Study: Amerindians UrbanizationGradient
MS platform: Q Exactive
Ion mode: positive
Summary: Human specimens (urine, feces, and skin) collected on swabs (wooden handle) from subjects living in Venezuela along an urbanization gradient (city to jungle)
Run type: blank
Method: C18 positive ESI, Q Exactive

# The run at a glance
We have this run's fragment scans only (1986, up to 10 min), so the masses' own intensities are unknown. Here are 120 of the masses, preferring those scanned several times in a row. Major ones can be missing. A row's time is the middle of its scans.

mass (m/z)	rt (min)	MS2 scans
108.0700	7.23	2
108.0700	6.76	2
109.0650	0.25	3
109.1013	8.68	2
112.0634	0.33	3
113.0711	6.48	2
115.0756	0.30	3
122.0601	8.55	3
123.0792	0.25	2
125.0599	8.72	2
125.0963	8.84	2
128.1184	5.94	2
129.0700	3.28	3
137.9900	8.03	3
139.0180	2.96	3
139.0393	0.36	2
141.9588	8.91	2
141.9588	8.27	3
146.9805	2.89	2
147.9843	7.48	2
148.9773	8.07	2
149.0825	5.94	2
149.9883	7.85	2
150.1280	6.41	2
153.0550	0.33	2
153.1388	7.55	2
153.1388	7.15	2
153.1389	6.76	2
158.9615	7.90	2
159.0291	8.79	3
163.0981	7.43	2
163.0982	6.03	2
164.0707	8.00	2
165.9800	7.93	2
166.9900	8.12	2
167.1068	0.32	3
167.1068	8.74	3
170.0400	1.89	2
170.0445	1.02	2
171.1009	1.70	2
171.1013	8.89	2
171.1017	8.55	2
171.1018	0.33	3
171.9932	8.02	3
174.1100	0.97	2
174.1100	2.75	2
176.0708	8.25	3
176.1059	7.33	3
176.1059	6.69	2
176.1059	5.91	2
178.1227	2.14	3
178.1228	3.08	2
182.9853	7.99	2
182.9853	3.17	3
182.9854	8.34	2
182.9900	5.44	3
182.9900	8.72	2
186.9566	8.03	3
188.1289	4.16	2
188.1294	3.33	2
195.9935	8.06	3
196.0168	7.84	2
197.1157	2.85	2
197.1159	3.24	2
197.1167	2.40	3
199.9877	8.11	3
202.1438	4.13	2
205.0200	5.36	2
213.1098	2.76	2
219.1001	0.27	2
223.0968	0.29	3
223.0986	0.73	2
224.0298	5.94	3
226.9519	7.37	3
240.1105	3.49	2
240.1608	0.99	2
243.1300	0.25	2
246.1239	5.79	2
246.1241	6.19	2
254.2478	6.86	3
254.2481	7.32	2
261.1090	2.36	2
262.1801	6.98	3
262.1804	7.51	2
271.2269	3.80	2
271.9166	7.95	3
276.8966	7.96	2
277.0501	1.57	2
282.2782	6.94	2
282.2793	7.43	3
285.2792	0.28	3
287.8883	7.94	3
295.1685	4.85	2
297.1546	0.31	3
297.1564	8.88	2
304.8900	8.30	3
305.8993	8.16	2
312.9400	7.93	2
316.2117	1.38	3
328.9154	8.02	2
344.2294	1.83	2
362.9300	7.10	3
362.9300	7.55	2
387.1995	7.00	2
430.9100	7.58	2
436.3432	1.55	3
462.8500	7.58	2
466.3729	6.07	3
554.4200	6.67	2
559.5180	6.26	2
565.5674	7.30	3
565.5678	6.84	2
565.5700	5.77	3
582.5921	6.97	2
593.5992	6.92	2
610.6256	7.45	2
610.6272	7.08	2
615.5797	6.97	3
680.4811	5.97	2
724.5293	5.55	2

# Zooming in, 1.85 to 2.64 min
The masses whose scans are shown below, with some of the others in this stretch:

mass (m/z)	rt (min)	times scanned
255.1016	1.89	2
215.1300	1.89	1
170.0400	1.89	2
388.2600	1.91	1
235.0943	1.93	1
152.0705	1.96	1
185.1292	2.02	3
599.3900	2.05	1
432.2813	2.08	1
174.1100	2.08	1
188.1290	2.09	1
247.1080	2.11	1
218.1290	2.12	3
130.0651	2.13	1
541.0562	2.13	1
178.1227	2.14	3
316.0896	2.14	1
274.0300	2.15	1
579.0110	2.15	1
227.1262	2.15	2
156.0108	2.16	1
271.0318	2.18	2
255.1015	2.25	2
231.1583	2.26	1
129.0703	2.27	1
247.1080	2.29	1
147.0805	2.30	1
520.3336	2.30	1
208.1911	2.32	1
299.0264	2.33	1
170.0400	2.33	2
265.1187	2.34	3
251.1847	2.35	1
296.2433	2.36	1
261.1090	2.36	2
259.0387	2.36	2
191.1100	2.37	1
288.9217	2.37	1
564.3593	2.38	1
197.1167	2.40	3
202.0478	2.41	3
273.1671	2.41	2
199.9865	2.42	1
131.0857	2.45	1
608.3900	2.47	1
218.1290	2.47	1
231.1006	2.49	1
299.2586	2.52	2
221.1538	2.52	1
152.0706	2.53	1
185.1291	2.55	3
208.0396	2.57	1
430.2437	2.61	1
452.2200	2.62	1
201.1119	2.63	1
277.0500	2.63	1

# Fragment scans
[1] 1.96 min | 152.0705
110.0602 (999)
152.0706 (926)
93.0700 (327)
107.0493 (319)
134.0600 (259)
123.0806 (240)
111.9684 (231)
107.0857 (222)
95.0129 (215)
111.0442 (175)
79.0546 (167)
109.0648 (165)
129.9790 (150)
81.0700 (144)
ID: Ion formula C8H10NO2+; adduct and structure open.
Candidates for C8H9NO2 [M+H]+, with the chance of each: 1,2,3,6-Tetrahydrophthalimide, O=C1NC(=O)C2CC=CCC12: 0.25 | Acetaminophen, CC(=O)Nc1ccc(O)cc1: 0.18 | 2-methyl-7,7a-dihydro-6H-1,3-benzoxazol-5-one, CC1=NC2=CC(=O)CCC2O1: 0.03 | not listed: 0.54
Annotated peaks: 152.0706 = precursor | 134.0600 = C8H8NO+ loss of H2O | 111.0442 = C6H7O2+ loss of C2H3N | 110.0602 = C6H8NO+ loss of C2H2O | 109.0648 = C7H9O+ loss of HNCO | 107.0493 = C7H7O+ loss of CH3NO | 95.0129 = C5H3O2+ loss of C3H7N | 93.0700 = C7H9+ loss of CHNO2 | 81.0700 = C6H9+ loss of C2HNO2 | 79.0546 = C6H7+ loss of C2H3NO2

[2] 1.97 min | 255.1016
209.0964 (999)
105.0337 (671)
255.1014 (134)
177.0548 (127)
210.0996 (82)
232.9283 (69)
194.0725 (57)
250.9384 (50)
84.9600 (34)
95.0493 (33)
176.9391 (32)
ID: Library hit: Ketoprofen; C16H14O3; [M+H]+; c1ccc(C(C)C(=O)O)cc1C(=O)c1ccccc1. (Benzenoids > Benzene and substituted derivatives).
Annotated peaks: 255.1014 = precursor | 209.0964 = C15H13O+ loss of CH2O2 | 177.0548 = C10H9O3+ from *C(=O)c1cccc(C(C)C(=O)O)c1 | 105.0337 = C7H5O+ benzoyl

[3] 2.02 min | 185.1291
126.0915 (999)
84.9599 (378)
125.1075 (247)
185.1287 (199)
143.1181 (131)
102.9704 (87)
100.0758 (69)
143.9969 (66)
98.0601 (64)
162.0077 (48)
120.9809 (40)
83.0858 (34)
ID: Likely formula C9H16N2O2 ([M+H]+, ion C9H17N2O2+).
Candidates for C9H16N2O2 [M+H]+, with the chance of each: N-[3-(2-oxopyrrolidin-1-yl)propyl]acetamide, CC(=O)NCCCN1CCCC1=O: 0.49 | not listed: 0.51
Annotated peaks: 185.1287 = precursor | 143.1181 = C7H15N2O+ loss of C2H2O | 126.0915 = C7H12NO+ loss of C2H5NO | 125.1075 = C7H13N2+ loss of C2H4O2 | 100.0758 = C5H10NO+ loss of C4H7NO | 98.0601 = C5H8NO+ loss of C4H9NO

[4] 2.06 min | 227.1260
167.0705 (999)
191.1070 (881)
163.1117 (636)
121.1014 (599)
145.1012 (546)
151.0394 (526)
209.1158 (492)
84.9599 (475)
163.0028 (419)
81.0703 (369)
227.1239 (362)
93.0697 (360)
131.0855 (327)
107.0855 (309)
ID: Ion formula C12H19O4+; adduct and structure open.
Annotated peaks: 191.1070 = C12H15O2+ loss of 2 H2O | 167.0705 = C9H11O3+ loss of C3H8O | 163.1117 = C11H15O+ loss of CH2O2 + H2O | 145.1012 = C11H13+ | 131.0855 = C10H11+ | 121.1014 = C9H13+ loss of C3H6O4 | 107.0855 = C8H11+ loss of C4H8O4 | 93.0697 = C7H9+ loss of C5H10O4 | 81.0703 = C6H9+ loss of C6H10O4

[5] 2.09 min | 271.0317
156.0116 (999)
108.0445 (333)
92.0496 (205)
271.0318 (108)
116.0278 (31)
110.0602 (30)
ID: C9H10N4O2S2, seen as [M+H]+. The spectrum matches sulfamethizole, Cc1nnc(NS(=O)(=O)c2ccc(N)cc2)s1 (MSI level 2). Compound class: Benzenoids / Benzene and substituted derivatives.
Annotated peaks: 271.0318 = precursor | 156.0116 = C6H6NO2S+ from *S(=O)(=O)c1ccc(N)cc1 | 116.0278 = C3H6N3S+ loss of C6H5NO2S | 110.0602 = C6H8NO+ loss of C3H3N3OS2 | 108.0445 = C6H6NO+ loss of C3H5N3OS2 | 92.0496 = C6H6N+ from *c1ccc(N)cc1

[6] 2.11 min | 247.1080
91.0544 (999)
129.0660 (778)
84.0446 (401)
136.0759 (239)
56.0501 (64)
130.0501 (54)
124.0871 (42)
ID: [M+H]+ of Antineoplaston A10 (C13H14N2O3); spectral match. O=C(Cc1ccccc1)NC1CCC(=O)NC1=O. Compound class: Carboxylic acids and derivatives.
Annotated peaks: 136.0759 = C8H10NO+ from *NC(=O)Cc1ccccc1 | 129.0660 = C5H9N2O2+ from *NC1CCC(=O)NC1=O | 91.0544 = C7H7+ benzyl/tropylium | 84.0446 = C4H6NO+ loss of C9H9NO2 | 56.0501 = C3H6N+ loss of C10H9NO3

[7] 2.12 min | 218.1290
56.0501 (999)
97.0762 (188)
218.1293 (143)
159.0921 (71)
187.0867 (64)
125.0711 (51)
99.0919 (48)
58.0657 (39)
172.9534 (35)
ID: Level 3: C12H15N3O | [M+H]+ | Noramidopyrine or isomer | CNc1c(C)n(C)n(-c2ccccc2)c1=O. Belongs to Organoheterocyclic compounds / Azoles.
Annotated peaks: 218.1293 = precursor | 159.0921 = C10H11N2+ loss of C2H5NO | 97.0762 = C5H9N2+ loss of C7H7NO | 58.0657 = C3H8N+ loss of C9H8N2O | 56.0501 = C3H6N+ loss of C9H10N2O

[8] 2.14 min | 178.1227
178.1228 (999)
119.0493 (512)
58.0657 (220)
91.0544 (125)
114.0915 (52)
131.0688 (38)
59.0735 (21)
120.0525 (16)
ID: Ion formula C11H16NO+; adduct and structure open.
Candidates for C11H16NO [M]+, with the chance of each: (3-formylphenyl)methyl-trimethylazanium, C[N+](C)(C)Cc1cccc(C=O)c1: 0.30 | (2-formylphenyl)methyl-trimethylazanium, C[N+](C)(C)Cc1ccccc1C=O: 0.27 | trimethyl(phenacyl)azanium, C[N+](C)(C)CC(=O)c1ccccc1: 0.16 | (4-formylphenyl)methyl-trimethylazanium, C[N+](C)(C)Cc1ccc(C=O)cc1: 0.04 | not listed: 0.23
Annotated peaks: 178.1228 = precursor | 119.0493 = C8H7O+ loss of C3H9N | 114.0915 = C6H12NO+ loss of C5H4 | 91.0544 = C7H7+ loss of C4H9NO | 58.0657 = C3H8N+ loss of C8H8O

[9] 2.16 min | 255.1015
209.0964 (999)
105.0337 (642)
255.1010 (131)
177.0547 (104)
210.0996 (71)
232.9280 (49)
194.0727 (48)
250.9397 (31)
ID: Neutral formula C16H14O3 ([M+H]+); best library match Ketoprofen, SMILES c1ccc(C(C)C(=O)O)cc1C(=O)c1ccccc1. (Benzenoids / Benzene and substituted derivatives).
Annotated peaks: 255.1010 = precursor | 209.0964 = C15H13O+ loss of CH2O2 | 177.0547 = C10H9O3+ from *C(=O)c1cccc(C(C)C(=O)O)c1 | 105.0337 = C7H5O+ benzoyl

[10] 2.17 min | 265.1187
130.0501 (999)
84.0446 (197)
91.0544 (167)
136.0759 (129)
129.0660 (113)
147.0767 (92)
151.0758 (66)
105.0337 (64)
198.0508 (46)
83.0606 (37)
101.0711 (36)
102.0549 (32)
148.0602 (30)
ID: Level 2: Phenylacetylglutamine | C13H16N2O4 | [M+H]+ | NC(=O)CCC(NC(=O)Cc1ccccc1)C(=O)O. Compound class: Organic acids and derivatives / Carboxylic acids and derivatives.
Annotated peaks: 147.0767 = C5H11N2O3+ from *NC(CCC(N)=O)C(=O)O | 136.0759 = C8H10NO+ from *NC(=O)Cc1ccccc1 | 130.0501 = C5H8NO3+ from *C(CCC(N)=O)C(=O)O | 129.0660 = C5H9N2O2+ loss of C8H8O2 | 102.0549 = C4H8NO2+ loss of C9H9NO2 | 101.0711 = C4H9N2O+ loss of C9H8O3 | 91.0544 = C7H7+ benzyl/tropylium | 84.0446 = C4H6NO+ loss of C9H11NO3 | 83.0606 = C4H7N2+ loss of C9H10O4

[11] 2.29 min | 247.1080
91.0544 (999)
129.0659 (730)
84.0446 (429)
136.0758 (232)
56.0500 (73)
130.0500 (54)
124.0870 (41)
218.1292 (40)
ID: C13H14N2O3, seen as [M+H]+. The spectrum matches Antineoplaston A10, O=C1CCC(NC(=O)Cc2ccccc2)C(=O)N1 (MSI level 2). Belongs to Organic acids and derivatives / Carboxylic acids and derivatives.
Annotated peaks: 136.0758 = C8H10NO+ from *NC(=O)Cc1ccccc1 | 129.0659 = C5H9N2O2+ from *NC1CCC(=O)NC1=O | 91.0544 = C7H7+ benzyl/tropylium | 84.0446 = C4H6NO+ loss of C9H9NO2 | 56.0500 = C3H6N+ loss of C10H9NO3

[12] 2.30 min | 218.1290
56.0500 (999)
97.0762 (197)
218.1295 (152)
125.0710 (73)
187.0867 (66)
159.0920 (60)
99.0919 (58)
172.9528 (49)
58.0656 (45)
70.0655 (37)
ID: Level 2: Noramidopyrine | C12H15N3O | [M+H]+ | CNc1c(C)n(C)n(-c2ccccc2)c1=O. Compound class: Organoheterocyclic compounds > Azoles.
Annotated peaks: 218.1295 = precursor | 159.0920 = C10H11N2+ loss of C2H5NO | 97.0762 = C5H9N2+ loss of C7H7NO | 70.0655 = C4H8N+ loss of C8H8N2O | 58.0656 = C3H8N+ loss of C9H8N2O | 56.0500 = C3H6N+ loss of C9H10N2O

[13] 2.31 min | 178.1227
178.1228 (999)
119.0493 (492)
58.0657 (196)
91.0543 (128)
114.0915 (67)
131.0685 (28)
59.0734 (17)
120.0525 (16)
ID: Ion formula C11H16NO+; adduct and structure open.
Candidates for C11H16NO [M]+, with the chance of each: (3-formylphenyl)methyl-trimethylazanium, C[N+](C)(C)Cc1cccc(C=O)c1: 0.30 | (2-formylphenyl)methyl-trimethylazanium, C[N+](C)(C)Cc1ccccc1C=O: 0.27 | trimethyl(phenacyl)azanium, C[N+](C)(C)CC(=O)c1ccccc1: 0.16 | (4-formylphenyl)methyl-trimethylazanium, C[N+](C)(C)Cc1ccc(C=O)cc1: 0.04 | not listed: 0.23
Annotated peaks: 178.1228 = precursor | 119.0493 = C8H7O+ loss of C3H9N | 114.0915 = C6H12NO+ loss of C5H4 | 91.0543 = C7H7+ loss of C4H9NO | 58.0657 = C3H8N+ loss of C8H8O

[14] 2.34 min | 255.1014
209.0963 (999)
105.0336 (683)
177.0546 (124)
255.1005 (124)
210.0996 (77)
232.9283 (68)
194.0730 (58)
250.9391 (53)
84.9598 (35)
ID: Level 2: Ketoprofen | C16H14O3 | [M+H]+ | CC(C(=O)O)c1cccc(C(=O)c2ccccc2)c1. Class: Benzene and substituted derivatives.
Annotated peaks: 255.1005 = precursor | 209.0963 = C15H13O+ loss of CH2O2 | 177.0546 = C10H9O3+ from *C(=O)c1cccc(C(C)C(=O)O)c1 | 105.0336 = C7H5O+ benzoyl

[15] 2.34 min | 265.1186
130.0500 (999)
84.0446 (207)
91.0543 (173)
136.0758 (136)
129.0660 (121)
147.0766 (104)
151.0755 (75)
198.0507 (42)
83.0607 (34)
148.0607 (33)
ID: Level 2: Phenylacetylglutamine | C13H16N2O4 | [M+H]+ | NC(=O)CCC(NC(=O)Cc1ccccc1)C(=O)O. (Organic acids and derivatives / Carboxylic acids and derivatives).
Annotated peaks: 147.0766 = C5H11N2O3+ from *NC(CCC(N)=O)C(=O)O | 136.0758 = C8H10NO+ from *NC(=O)Cc1ccccc1 | 130.0500 = C5H8NO3+ from *C(CCC(N)=O)C(=O)O | 129.0660 = C5H9N2O2+ loss of C8H8O2 | 91.0543 = C7H7+ benzyl/tropylium | 84.0446 = C4H6NO+ loss of C9H11NO3 | 83.0607 = C4H7N2+ loss of C9H10O4

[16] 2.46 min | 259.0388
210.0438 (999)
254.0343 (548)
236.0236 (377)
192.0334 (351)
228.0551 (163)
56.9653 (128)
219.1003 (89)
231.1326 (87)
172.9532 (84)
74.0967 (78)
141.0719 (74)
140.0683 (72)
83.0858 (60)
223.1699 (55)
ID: Reads as metal adduct ion.

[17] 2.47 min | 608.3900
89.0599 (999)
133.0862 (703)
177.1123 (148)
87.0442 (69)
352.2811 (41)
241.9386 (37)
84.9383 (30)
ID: Fragments with one fitting formula: 133.0862 C6H13O3+, 89.0599 C4H9O2+, 87.0442 C4H7O2+. Possible markers: 133.0862 (polyethylene glycol unit), 89.0599 (polyethylene glycol unit). Formula candidates: C32H54N3O8+ 0.26. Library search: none.

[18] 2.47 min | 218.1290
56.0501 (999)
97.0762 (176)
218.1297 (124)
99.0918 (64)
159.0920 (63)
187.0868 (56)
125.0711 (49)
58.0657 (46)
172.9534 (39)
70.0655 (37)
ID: [M+H]+ of Noramidopyrine (C12H15N3O); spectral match. CNc1c(C)n(C)n(-c2ccccc2)c1=O. Class: Organoheterocyclic compounds / Azoles.
Annotated peaks: 218.1297 = precursor | 159.0920 = C10H11N2+ loss of C2H5NO | 97.0762 = C5H9N2+ loss of C7H7NO | 70.0655 = C4H8N+ loss of C8H8N2O | 58.0657 = C3H8N+ loss of C9H8N2O | 56.0501 = C3H6N+ loss of C9H10N2O

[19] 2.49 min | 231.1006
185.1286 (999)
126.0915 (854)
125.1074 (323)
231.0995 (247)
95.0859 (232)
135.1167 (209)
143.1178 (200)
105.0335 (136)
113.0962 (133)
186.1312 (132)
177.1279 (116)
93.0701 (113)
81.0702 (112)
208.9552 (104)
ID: Tentative composition C14H15O3+. This scan alone may not settle the call. Some main peaks are unassigned, so the spectrum may be mixed.

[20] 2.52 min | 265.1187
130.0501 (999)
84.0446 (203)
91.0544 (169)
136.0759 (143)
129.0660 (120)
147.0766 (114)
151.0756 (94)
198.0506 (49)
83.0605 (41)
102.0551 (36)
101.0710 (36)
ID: Level 2: Phenylacetylglutamine | C13H16N2O4 | [M+H]+ | NC(=O)CCC(NC(=O)Cc1ccccc1)C(=O)O. Compound class: Organic acids and derivatives > Carboxylic acids and derivatives.
Annotated peaks: 147.0766 = C5H11N2O3+ from *NC(CCC(N)=O)C(=O)O | 136.0759 = C8H10NO+ from *NC(=O)Cc1ccccc1 | 130.0501 = C5H8NO3+ from *C(CCC(N)=O)C(=O)O | 129.0660 = C5H9N2O2+ loss of C8H8O2 | 102.0551 = C4H8NO2+ loss of C9H9NO2 | 101.0710 = C4H9N2O+ loss of C9H8O3 | 91.0544 = C7H7+ benzyl/tropylium | 84.0446 = C4H6NO+ loss of C9H11NO3 | 83.0605 = C4H7N2+ loss of C9H10O4

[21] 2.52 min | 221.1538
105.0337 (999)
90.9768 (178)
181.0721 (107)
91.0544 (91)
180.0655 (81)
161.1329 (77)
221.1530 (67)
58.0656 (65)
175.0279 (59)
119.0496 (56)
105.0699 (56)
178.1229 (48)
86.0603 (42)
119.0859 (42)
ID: Likely formula C14H20O2 ([M+H]+, ion C14H21O2+).
Annotated peaks: 221.1530 = precursor | 161.1329 = C12H17+ loss of C2H4O2 | 119.0859 = C9H11+ loss of C5H10O2 | 119.0496 = C8H7O+ loss of C6H14O | 105.0699 = C8H9+ loss of C6H12O2 | 105.0337 = C7H5O+ loss of C7H16O | 91.0544 = C7H7+ loss of C7H14O2

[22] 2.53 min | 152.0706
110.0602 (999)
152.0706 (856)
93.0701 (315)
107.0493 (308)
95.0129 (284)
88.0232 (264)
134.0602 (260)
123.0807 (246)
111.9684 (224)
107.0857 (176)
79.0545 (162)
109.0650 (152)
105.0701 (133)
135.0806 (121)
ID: Likely formula C8H9NO2 ([M+H]+, ion C8H10NO2+).
Candidates for C8H9NO2 [M+H]+, with the chance of each: Acetaminophen, CC(=O)Nc1ccc(O)cc1: 0.19 | 1,2,3,6-Tetrahydrophthalimide, O=C1NC(=O)C2CC=CCC12: 0.11 | 2-Acetamidophenol, CC(=O)Nc1ccccc1O: 0.05 | not listed: 0.65
Annotated peaks: 152.0706 = precursor | 134.0602 = C8H8NO+ loss of H2O | 110.0602 = C6H8NO+ loss of C2H2O | 109.0650 = C7H9O+ loss of HNCO | 107.0493 = C7H7O+ loss of CH3NO | 95.0129 = C5H3O2+ loss of C3H7N | 93.0701 = C7H9+ loss of CHNO2 | 79.0545 = C6H7+ loss of C2H3NO2

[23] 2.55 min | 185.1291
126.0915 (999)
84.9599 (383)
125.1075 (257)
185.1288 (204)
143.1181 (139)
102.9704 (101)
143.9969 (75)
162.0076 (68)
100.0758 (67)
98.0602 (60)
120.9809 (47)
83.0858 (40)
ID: Likely formula C9H16N2O2 ([M+H]+, ion C9H17N2O2+).
Candidates for C9H16N2O2 [M+H]+, with the chance of each: N-[3-(2-oxopyrrolidin-1-yl)propyl]acetamide, CC(=O)NCCCN1CCCC1=O: 0.51 | not listed: 0.49
Annotated peaks: 185.1288 = precursor | 143.1181 = C7H15N2O+ loss of C2H2O | 126.0915 = C7H12NO+ loss of C2H5NO | 125.1075 = C7H13N2+ loss of C2H4O2 | 100.0758 = C5H10NO+ loss of C4H7NO | 98.0602 = C5H8NO+ loss of C4H9NO | 83.0858 = C6H11+ loss of C3H6N2O2

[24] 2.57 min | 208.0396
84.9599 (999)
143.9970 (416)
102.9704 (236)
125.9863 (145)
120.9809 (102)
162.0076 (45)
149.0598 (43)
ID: Probably not a sample metabolite as such: calcium adduct ion, CaC7H10N3O2+.

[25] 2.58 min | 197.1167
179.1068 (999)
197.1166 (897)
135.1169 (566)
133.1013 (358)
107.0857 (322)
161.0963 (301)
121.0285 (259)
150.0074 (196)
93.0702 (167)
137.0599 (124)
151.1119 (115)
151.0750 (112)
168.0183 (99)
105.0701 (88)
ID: Likely Loliolide, CC1(C)CC(O)CC2(C)OC(=O)C=C12 (C11H16O3, [M+H]+). Likely class: Benzofurans.
Candidates for C11H16O3 [M+H]+, with the chance of each: Loliolide, CC1(C)CC(O)CC2(C)OC(=O)C=C12: 0.82 | not listed: 0.18
Annotated peaks: 197.1166 = precursor | 179.1068 = C11H15O2+ loss of H2O | 161.0963 = C11H13O+ loss of 2 H2O | 151.1119 = C10H15O+ loss of CH2O2 | 151.0750 = C9H11O2+ loss of C2H6O | 137.0599 = C8H9O2+ loss of C3H8O | 135.1169 = C10H15+ loss of CH2O3 | 133.1013 = C10H13+ loss of CH2O2 + H2O | 107.0857 = C8H11+ loss of C3H6O3 | 105.0701 = C8H9+ loss of C3H8O3 | 93.0702 = C7H9+ loss of C4H8O3

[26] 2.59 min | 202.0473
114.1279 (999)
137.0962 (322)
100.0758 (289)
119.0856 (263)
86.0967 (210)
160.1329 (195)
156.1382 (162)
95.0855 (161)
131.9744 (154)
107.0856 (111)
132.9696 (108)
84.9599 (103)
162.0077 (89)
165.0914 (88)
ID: No confident formula. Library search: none.

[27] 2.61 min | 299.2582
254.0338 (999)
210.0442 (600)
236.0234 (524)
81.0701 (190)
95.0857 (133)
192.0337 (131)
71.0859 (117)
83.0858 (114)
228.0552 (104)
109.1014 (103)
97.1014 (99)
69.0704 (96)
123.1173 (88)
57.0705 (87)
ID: Likely formula C18H34O3 ([M+H]+, ion C18H35O3+). Some main peaks are unassigned, so the spectrum may be mixed.

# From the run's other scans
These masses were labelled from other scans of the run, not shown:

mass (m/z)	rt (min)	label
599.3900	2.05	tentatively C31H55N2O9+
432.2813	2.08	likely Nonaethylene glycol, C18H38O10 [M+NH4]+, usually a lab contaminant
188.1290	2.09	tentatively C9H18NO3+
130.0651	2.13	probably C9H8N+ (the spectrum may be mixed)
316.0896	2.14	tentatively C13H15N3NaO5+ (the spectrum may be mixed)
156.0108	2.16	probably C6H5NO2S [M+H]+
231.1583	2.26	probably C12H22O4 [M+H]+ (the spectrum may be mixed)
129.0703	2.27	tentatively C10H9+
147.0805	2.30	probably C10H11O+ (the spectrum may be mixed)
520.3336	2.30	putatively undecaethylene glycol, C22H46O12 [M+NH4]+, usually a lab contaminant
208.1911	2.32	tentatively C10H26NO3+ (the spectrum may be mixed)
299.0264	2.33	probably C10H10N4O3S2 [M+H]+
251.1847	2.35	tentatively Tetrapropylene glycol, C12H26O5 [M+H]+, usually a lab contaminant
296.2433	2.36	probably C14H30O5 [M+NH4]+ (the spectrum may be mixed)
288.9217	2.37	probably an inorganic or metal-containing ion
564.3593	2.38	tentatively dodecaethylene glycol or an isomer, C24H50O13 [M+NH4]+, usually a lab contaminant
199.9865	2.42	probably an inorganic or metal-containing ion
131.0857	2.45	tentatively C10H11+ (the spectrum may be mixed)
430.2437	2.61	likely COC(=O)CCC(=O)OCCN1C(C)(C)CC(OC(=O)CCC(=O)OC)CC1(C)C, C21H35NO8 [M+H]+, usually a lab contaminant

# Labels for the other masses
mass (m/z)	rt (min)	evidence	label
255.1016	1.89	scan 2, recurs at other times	putatively Ketoprofen, C16H14O3 [M+H]+ (perhaps background, or a peak's tail)
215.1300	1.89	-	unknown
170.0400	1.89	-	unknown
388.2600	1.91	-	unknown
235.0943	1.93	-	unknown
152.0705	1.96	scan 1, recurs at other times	C8H10NO2+ (perhaps background, or a peak's tail)
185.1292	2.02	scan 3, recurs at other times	probably C9H16N2O2 [M+H]+ (perhaps background, or a peak's tail)
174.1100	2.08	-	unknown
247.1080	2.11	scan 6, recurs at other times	putatively Antineoplaston A10, C13H14N2O3 [M+H]+ (perhaps background, or a peak's tail)
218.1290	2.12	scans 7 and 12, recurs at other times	putatively Noramidopyrine, C12H15N3O [M+H]+ (perhaps background, or a peak's tail)
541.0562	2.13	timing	probably [2M+H]+ of the molecule that gives 271.0318 (putatively sulfamethizole), often an added standard
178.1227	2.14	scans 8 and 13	C11H16NO+
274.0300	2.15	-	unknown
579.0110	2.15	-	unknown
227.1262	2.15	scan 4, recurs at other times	C12H19O4+ (perhaps background, or a peak's tail)
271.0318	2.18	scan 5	putatively sulfamethizole, C9H10N4O2S2 [M+H]+, often an added standard
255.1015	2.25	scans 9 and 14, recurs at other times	putatively Ketoprofen, C16H14O3 [M+H]+ (perhaps background, or a peak's tail)
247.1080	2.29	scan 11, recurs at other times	putatively Antineoplaston A10, C13H14N2O3 [M+H]+ (perhaps background, or a peak's tail)
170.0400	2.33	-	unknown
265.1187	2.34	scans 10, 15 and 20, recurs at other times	putatively Phenylacetylglutamine, C13H16N2O4 [M+H]+ (perhaps background, or a peak's tail)
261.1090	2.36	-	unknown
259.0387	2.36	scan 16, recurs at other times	probably a metal adduct ion (perhaps background, or a peak's tail)
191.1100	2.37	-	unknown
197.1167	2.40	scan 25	likely Loliolide, C11H16O3 [M+H]+
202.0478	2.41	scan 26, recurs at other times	unknown (perhaps background, or a peak's tail)
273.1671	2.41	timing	probably [M+Na]+ of the molecule that gives 251.1847 (tentatively Tetrapropylene glycol), usually a lab contaminant
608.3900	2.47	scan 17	unknown
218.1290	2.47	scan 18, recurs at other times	putatively Noramidopyrine, C12H15N3O [M+H]+ (perhaps background, or a peak's tail)
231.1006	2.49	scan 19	tentatively C14H15O3+ (the spectrum may be mixed)
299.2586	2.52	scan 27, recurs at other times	probably C18H34O3 [M+H]+ (the spectrum may be mixed) (perhaps background, or a peak's tail)
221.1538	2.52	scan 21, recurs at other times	probably C14H20O2 [M+H]+ (perhaps background, or a peak's tail)
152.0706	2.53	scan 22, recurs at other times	probably C8H9NO2 [M+H]+ (perhaps background, or a peak's tail)
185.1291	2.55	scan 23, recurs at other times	probably C9H16N2O2 [M+H]+ (perhaps background, or a peak's tail)
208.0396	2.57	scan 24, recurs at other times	probably a calcium adduct ion (perhaps background, or a peak's tail)
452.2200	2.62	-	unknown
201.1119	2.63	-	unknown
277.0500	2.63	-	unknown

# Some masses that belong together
- At 2.18 min, 2 masses probably come from one molecule, putatively sulfamethizole (C9H10N4O2S2), often an added standard: 271.0318 [M+H]+ and 541.0562 [2M+H]+.
- At 2.35 min, 2 masses probably come from one molecule, tentatively Tetrapropylene glycol (C12H26O5), usually a lab contaminant: 251.1847 [M+H]+ and 273.1671 [M+Na]+.